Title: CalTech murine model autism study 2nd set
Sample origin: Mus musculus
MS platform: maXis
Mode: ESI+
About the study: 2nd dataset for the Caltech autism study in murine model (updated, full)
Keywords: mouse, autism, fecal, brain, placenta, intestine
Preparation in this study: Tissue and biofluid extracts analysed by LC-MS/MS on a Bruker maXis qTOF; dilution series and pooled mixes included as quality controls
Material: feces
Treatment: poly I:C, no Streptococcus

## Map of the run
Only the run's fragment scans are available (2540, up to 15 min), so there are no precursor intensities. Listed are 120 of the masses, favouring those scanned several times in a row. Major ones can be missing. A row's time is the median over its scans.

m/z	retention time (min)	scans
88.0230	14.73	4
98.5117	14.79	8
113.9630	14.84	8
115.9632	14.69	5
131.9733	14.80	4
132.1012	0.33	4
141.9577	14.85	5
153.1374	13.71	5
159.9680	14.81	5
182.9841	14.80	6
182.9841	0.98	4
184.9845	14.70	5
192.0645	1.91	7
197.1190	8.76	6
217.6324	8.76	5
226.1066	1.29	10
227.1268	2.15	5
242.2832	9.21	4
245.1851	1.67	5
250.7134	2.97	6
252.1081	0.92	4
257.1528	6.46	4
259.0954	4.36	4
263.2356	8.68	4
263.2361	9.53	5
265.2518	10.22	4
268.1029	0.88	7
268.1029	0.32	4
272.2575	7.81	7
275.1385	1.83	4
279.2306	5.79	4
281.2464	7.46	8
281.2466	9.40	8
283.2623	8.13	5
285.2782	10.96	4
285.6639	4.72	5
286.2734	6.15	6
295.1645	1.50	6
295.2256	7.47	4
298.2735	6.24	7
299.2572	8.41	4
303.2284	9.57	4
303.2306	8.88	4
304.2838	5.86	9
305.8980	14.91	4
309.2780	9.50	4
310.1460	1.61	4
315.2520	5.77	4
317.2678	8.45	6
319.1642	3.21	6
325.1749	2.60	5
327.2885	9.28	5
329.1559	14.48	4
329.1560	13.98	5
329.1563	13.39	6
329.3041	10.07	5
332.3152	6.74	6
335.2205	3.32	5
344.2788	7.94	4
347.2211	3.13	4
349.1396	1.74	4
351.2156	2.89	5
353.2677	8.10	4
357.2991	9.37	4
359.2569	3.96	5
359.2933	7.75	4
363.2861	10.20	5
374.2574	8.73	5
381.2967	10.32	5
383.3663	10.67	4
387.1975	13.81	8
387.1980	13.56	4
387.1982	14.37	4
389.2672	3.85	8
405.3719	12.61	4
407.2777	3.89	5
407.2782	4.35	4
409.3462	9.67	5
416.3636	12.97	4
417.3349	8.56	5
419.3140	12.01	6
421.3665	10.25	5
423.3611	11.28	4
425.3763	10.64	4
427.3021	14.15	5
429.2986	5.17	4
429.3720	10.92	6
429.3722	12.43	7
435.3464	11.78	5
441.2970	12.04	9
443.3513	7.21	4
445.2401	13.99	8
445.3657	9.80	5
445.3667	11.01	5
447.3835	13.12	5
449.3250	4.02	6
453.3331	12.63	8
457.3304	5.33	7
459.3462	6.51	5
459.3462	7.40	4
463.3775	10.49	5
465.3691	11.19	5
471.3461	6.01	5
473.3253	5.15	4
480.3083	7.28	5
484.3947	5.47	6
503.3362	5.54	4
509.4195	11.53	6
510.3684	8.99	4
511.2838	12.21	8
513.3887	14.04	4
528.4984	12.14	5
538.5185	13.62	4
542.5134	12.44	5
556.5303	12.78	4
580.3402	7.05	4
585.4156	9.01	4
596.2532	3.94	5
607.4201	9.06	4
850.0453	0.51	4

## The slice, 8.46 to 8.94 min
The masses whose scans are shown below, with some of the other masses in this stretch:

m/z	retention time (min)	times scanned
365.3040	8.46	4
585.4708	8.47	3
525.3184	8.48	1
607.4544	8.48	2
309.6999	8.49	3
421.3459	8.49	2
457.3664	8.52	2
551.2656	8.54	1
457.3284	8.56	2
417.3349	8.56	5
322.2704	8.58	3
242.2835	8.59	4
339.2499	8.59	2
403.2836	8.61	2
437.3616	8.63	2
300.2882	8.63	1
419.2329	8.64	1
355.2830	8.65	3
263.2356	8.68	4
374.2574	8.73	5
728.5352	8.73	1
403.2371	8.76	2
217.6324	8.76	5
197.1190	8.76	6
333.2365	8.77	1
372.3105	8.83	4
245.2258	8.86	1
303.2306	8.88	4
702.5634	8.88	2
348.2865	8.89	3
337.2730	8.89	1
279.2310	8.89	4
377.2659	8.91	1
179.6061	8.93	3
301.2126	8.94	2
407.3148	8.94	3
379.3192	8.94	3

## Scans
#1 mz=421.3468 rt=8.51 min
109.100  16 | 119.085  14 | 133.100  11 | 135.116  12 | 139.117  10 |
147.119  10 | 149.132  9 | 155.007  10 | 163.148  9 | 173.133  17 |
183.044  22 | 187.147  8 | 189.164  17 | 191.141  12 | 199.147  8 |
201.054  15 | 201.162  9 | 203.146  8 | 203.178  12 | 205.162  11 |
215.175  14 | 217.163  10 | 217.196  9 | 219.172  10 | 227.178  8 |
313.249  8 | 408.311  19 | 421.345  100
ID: Composition C30H45O+; not identified further. This scan alone may not settle the call.

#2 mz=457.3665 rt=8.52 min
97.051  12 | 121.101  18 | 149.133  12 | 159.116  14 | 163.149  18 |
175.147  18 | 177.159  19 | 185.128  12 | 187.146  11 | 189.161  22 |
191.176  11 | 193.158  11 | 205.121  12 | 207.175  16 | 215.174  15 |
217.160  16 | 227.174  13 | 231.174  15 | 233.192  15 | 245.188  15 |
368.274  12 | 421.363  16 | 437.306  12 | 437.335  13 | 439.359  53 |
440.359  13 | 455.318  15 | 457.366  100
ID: Composition C30H49O3+; not identified further.

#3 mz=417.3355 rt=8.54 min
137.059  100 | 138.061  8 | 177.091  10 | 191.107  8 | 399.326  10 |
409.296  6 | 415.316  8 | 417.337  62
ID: Likely formula C27H44O3 ([M+H]+, ion C27H45O3+). (p = 0.82).
Annotated peaks:
  417.337 = C27H45O3+ (precursor)
  177.091 = C11H13O2+
  137.059 = C8H9O2+

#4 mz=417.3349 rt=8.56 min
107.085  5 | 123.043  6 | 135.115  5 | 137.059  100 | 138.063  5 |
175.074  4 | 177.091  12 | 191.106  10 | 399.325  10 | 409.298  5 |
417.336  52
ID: Likely formula C27H44O3 ([M+H]+, ion C27H45O3+). (p = 0.83).
Annotated peaks:
  417.336 = C27H45O3+ (precursor)
  399.325 = C27H43O2+ loss of H2O
  191.106 = C12H15O2+
  177.091 = C11H13O2+
  175.074 = C11H11O2+
  137.059 = C8H9O2+
  123.043 = C7H7O2+
  107.085 = C8H11+

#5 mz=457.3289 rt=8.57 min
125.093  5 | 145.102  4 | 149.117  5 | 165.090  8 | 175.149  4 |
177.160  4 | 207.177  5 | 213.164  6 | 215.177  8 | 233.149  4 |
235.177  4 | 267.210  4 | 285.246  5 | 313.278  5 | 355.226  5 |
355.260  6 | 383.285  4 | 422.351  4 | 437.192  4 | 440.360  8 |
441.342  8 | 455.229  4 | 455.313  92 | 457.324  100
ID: Candidate ion formulas, none certain: C29H45O4+ 0.23. Low-mass fragments fit 165.090 C10H13O2+.

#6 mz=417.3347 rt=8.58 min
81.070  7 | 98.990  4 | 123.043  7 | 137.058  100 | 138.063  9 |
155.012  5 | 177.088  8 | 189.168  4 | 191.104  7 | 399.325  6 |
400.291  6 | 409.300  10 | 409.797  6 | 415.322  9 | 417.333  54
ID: Likely formula C27H44O3 ([M+H]+, ion C27H45O3+). (p = 0.82).
Annotated peaks:
  417.333 = C27H45O3+ (precursor)
  399.325 = C27H43O2+ loss of H2O
  137.058 = C8H9O2+
  123.043 = C7H7O2+
  81.070 = C6H9+

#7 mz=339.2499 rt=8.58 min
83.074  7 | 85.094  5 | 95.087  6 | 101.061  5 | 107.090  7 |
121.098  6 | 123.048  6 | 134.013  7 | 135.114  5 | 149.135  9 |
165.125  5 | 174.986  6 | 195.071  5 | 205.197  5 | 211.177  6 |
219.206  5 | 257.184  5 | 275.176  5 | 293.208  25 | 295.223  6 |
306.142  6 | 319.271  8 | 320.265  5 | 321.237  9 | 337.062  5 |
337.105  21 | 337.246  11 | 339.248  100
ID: [M+Na]+ of C18H36O4; a weak lead is 9,10-Dihydroxystearic acid, CCCCCCCCC(O)C(O)CCCCCCCC(=O)O or something close to it.

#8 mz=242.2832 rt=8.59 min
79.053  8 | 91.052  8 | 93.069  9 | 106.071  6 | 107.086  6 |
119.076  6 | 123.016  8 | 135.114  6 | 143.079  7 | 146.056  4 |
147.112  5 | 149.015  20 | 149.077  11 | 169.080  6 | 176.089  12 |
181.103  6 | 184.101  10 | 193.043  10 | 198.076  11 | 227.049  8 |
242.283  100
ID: Tentative composition C16H36N+. This scan alone may not settle the call.

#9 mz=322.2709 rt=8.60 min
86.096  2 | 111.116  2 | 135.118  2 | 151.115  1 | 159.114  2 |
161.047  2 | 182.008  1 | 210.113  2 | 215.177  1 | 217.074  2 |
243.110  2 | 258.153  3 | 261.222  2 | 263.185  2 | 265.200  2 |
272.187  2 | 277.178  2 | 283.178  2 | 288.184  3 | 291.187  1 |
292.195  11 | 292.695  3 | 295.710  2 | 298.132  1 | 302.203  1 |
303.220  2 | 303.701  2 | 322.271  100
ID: Tentative composition C18H37NNaO2+. Another ion of the same compound would help confirm this.

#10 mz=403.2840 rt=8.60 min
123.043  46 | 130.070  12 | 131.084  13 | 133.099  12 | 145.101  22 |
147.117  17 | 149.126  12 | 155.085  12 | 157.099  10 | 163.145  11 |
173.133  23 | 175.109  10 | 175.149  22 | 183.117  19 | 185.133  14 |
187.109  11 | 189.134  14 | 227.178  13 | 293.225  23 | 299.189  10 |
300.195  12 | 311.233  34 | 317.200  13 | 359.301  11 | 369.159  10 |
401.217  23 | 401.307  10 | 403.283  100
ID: Tentative composition C25H39O4+.

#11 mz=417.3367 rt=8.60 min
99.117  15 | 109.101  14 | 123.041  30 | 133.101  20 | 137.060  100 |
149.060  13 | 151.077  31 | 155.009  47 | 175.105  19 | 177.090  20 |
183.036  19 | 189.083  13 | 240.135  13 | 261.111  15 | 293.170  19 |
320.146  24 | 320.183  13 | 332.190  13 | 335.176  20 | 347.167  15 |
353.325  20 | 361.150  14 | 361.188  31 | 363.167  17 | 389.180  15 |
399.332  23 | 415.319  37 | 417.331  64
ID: Low-mass fragments fit 133.101 C10H13+.

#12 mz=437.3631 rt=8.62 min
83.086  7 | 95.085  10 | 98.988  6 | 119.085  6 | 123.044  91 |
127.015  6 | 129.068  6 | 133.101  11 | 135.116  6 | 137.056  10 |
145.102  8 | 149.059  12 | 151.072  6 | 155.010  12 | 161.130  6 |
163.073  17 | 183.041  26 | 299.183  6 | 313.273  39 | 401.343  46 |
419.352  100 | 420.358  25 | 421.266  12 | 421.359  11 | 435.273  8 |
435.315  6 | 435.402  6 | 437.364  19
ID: Likely formula C27H48O4 ([M+H]+, ion C27H49O4+). (p = 0.86).
Annotated peaks:
  437.364 = C27H49O4+ (precursor)
  420.358 = C27H48O3+•
  419.352 = C27H47O3+ loss of H2O
  313.273 = C19H37O3+ loss of C8H12O
  149.059 = C9H9O2+
  135.116 = C10H15+
  133.101 = C10H13+
  123.044 = C7H7O2+
  119.085 = C9H11+
  95.085 = C7H11+
  83.086 = C6H11+

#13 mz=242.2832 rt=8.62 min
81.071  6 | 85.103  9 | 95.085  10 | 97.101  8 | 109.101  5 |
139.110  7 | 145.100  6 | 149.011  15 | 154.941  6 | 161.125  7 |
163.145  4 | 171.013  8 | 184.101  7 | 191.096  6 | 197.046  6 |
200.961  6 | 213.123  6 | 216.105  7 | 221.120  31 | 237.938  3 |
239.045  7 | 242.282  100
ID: Tentative composition C16H36N+. This scan alone may not settle the call.

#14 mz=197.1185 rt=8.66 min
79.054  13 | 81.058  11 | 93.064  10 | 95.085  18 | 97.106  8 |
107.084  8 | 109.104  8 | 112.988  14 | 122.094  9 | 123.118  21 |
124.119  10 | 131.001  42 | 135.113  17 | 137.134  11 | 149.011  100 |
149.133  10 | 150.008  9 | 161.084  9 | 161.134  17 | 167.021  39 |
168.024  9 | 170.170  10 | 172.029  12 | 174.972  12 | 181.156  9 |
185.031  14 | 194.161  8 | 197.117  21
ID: Losses from the precursor: C2H2O3 to 123.118. Low-mass fragments fit 95.085 C7H11+, 79.054 C6H7+.

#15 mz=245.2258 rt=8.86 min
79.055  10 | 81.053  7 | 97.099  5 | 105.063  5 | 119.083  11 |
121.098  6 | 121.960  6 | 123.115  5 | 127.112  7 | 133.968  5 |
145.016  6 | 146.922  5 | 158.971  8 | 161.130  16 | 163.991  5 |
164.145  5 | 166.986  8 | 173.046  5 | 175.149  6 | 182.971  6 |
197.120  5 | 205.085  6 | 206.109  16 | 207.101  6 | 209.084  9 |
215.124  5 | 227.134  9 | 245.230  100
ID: No annotation.

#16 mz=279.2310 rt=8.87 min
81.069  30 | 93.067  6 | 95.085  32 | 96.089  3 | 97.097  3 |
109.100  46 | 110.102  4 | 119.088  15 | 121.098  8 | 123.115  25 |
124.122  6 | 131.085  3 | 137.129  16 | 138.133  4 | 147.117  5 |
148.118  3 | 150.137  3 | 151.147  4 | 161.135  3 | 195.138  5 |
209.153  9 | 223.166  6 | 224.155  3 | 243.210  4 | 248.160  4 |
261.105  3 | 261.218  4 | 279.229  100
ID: Composition C18H31O2+; not identified further. This scan alone may not settle the call. (p = 0.98).
Annotated peaks:
  279.229 = C18H31O2+ (precursor)
  243.210 = C18H27+ loss of 2 H2O
  209.153 = C13H21O2+ loss of C5H10
  195.138 = C12H19O2+ loss of C6H12
  151.147 = C11H19+ loss of C7H12O2
  147.117 = C11H15+ loss of C7H16O2
  131.085 = C10H11+
  123.115 = C9H15+ loss of C9H16O2
  109.100 = C8H13+ loss of C10H18O2
  95.085 = C7H11+ loss of C11H20O2
  81.069 = C6H9+ loss of C12H22O2

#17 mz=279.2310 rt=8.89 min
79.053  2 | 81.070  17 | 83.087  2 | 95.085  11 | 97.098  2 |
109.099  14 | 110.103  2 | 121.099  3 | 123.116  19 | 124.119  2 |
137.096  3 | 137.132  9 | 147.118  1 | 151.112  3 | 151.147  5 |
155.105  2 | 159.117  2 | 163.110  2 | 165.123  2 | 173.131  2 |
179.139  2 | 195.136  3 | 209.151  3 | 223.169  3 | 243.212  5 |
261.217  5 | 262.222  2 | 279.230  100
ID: Composition C18H31O2+; not identified further. This scan alone may not settle the call. (p = 0.97).
Annotated peaks:
  279.230 = C18H31O2+ (precursor)
  195.136 = C12H19O2+ loss of C6H12
  151.147 = C11H19+ loss of C7H12O2
  151.112 = C10H15O+ loss of C8H16O
  137.132 = C10H17+ loss of C8H14O2
  137.096 = C9H13O+ loss of C9H18O
  123.116 = C9H15+ loss of C9H16O2
  95.085 = C7H11+ loss of C11H20O2
  81.070 = C6H9+ loss of C12H22O2
  79.053 = C6H7+

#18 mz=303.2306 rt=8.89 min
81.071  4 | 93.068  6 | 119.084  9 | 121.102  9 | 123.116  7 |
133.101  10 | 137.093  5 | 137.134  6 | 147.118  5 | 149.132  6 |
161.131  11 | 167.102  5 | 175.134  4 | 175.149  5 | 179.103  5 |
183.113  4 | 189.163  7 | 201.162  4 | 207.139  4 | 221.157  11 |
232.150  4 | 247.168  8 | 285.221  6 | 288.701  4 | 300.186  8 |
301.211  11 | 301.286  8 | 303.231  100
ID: Composition C20H31O2+; not identified further.

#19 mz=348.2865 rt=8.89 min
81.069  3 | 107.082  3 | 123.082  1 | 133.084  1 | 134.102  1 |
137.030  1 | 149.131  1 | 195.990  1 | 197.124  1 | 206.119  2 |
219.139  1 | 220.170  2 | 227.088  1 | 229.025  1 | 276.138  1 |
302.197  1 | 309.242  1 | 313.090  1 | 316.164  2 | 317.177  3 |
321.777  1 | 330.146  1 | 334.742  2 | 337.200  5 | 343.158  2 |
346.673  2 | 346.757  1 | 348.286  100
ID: Composition C20H39NNaO2+; not identified further. Another ion of the same compound would help confirm this.

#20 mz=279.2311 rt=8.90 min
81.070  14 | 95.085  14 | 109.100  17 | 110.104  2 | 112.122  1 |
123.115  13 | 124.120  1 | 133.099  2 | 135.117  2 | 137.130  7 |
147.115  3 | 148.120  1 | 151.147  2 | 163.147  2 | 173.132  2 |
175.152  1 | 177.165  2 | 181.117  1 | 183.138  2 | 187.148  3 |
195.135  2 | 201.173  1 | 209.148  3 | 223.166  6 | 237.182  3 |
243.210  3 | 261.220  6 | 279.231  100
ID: Composition C18H31O2+; not identified further. (p = 1.00). Class: Fatty Acyls.
Annotated peaks:
  279.231 = C18H31O2+ (precursor)
  261.220 = C18H29O+ loss of H2O
  243.210 = C18H27+ loss of 2 H2O
  183.138 = C11H19O2+ loss of C7H12
  163.147 = C12H19+ loss of C6H12O2
  151.147 = C11H19+ loss of C7H12O2
  147.115 = C11H15+ loss of C7H16O2
  135.117 = C10H15+ loss of C8H16O2
  109.100 = C8H13+ loss of C10H18O2
  95.085 = C7H11+ loss of C11H20O2
  81.070 = C6H9+ loss of C12H22O2

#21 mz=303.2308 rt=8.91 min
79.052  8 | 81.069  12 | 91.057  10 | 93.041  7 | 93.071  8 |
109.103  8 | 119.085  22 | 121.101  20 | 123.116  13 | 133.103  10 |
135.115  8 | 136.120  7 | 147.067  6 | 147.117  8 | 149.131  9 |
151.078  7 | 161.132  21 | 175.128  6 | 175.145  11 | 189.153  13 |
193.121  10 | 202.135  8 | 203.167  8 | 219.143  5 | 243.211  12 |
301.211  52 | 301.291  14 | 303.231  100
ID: Composition C20H31O2+; not identified further.

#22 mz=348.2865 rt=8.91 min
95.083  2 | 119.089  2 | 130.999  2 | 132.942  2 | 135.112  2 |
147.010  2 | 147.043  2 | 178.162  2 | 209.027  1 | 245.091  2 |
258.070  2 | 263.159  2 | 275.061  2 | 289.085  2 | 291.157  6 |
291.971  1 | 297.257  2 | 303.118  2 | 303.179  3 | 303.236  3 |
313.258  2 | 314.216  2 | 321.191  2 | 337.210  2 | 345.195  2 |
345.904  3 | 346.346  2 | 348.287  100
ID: Composition C20H39NNaO2+; not identified further. Another ion of the same compound would help confirm this.

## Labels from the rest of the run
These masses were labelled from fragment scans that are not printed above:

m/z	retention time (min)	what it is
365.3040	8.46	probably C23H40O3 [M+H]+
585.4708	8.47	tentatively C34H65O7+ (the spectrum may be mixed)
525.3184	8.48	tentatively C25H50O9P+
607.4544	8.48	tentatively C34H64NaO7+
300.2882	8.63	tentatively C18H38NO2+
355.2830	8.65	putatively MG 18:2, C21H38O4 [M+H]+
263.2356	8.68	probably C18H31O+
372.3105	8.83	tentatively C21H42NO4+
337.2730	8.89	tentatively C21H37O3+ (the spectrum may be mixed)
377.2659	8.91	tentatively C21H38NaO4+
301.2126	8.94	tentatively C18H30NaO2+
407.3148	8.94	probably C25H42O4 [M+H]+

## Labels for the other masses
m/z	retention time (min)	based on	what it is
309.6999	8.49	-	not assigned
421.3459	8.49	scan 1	probably C30H45O+
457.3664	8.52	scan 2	probably C30H49O3+
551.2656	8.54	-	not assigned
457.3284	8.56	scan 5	not assigned
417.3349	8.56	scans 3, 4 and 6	probably C27H44O3 [M+H]+
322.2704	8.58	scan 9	tentatively C18H37NNaO2+
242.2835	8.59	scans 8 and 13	tentatively C16H36N+
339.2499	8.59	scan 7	tentatively 9,10-Dihydroxystearic acid or an isomer, C18H36O4 [M+Na]+
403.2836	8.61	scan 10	tentatively C25H39O4+
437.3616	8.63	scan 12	probably C27H48O4 [M+H]+
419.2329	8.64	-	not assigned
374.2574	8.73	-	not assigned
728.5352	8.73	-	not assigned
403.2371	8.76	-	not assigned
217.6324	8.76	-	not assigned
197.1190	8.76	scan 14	not assigned
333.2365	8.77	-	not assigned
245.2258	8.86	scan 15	not assigned
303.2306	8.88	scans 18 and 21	probably C20H31O2+
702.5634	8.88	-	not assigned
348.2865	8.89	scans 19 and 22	probably C20H39NNaO2+
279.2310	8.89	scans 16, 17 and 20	probably C18H31O2+
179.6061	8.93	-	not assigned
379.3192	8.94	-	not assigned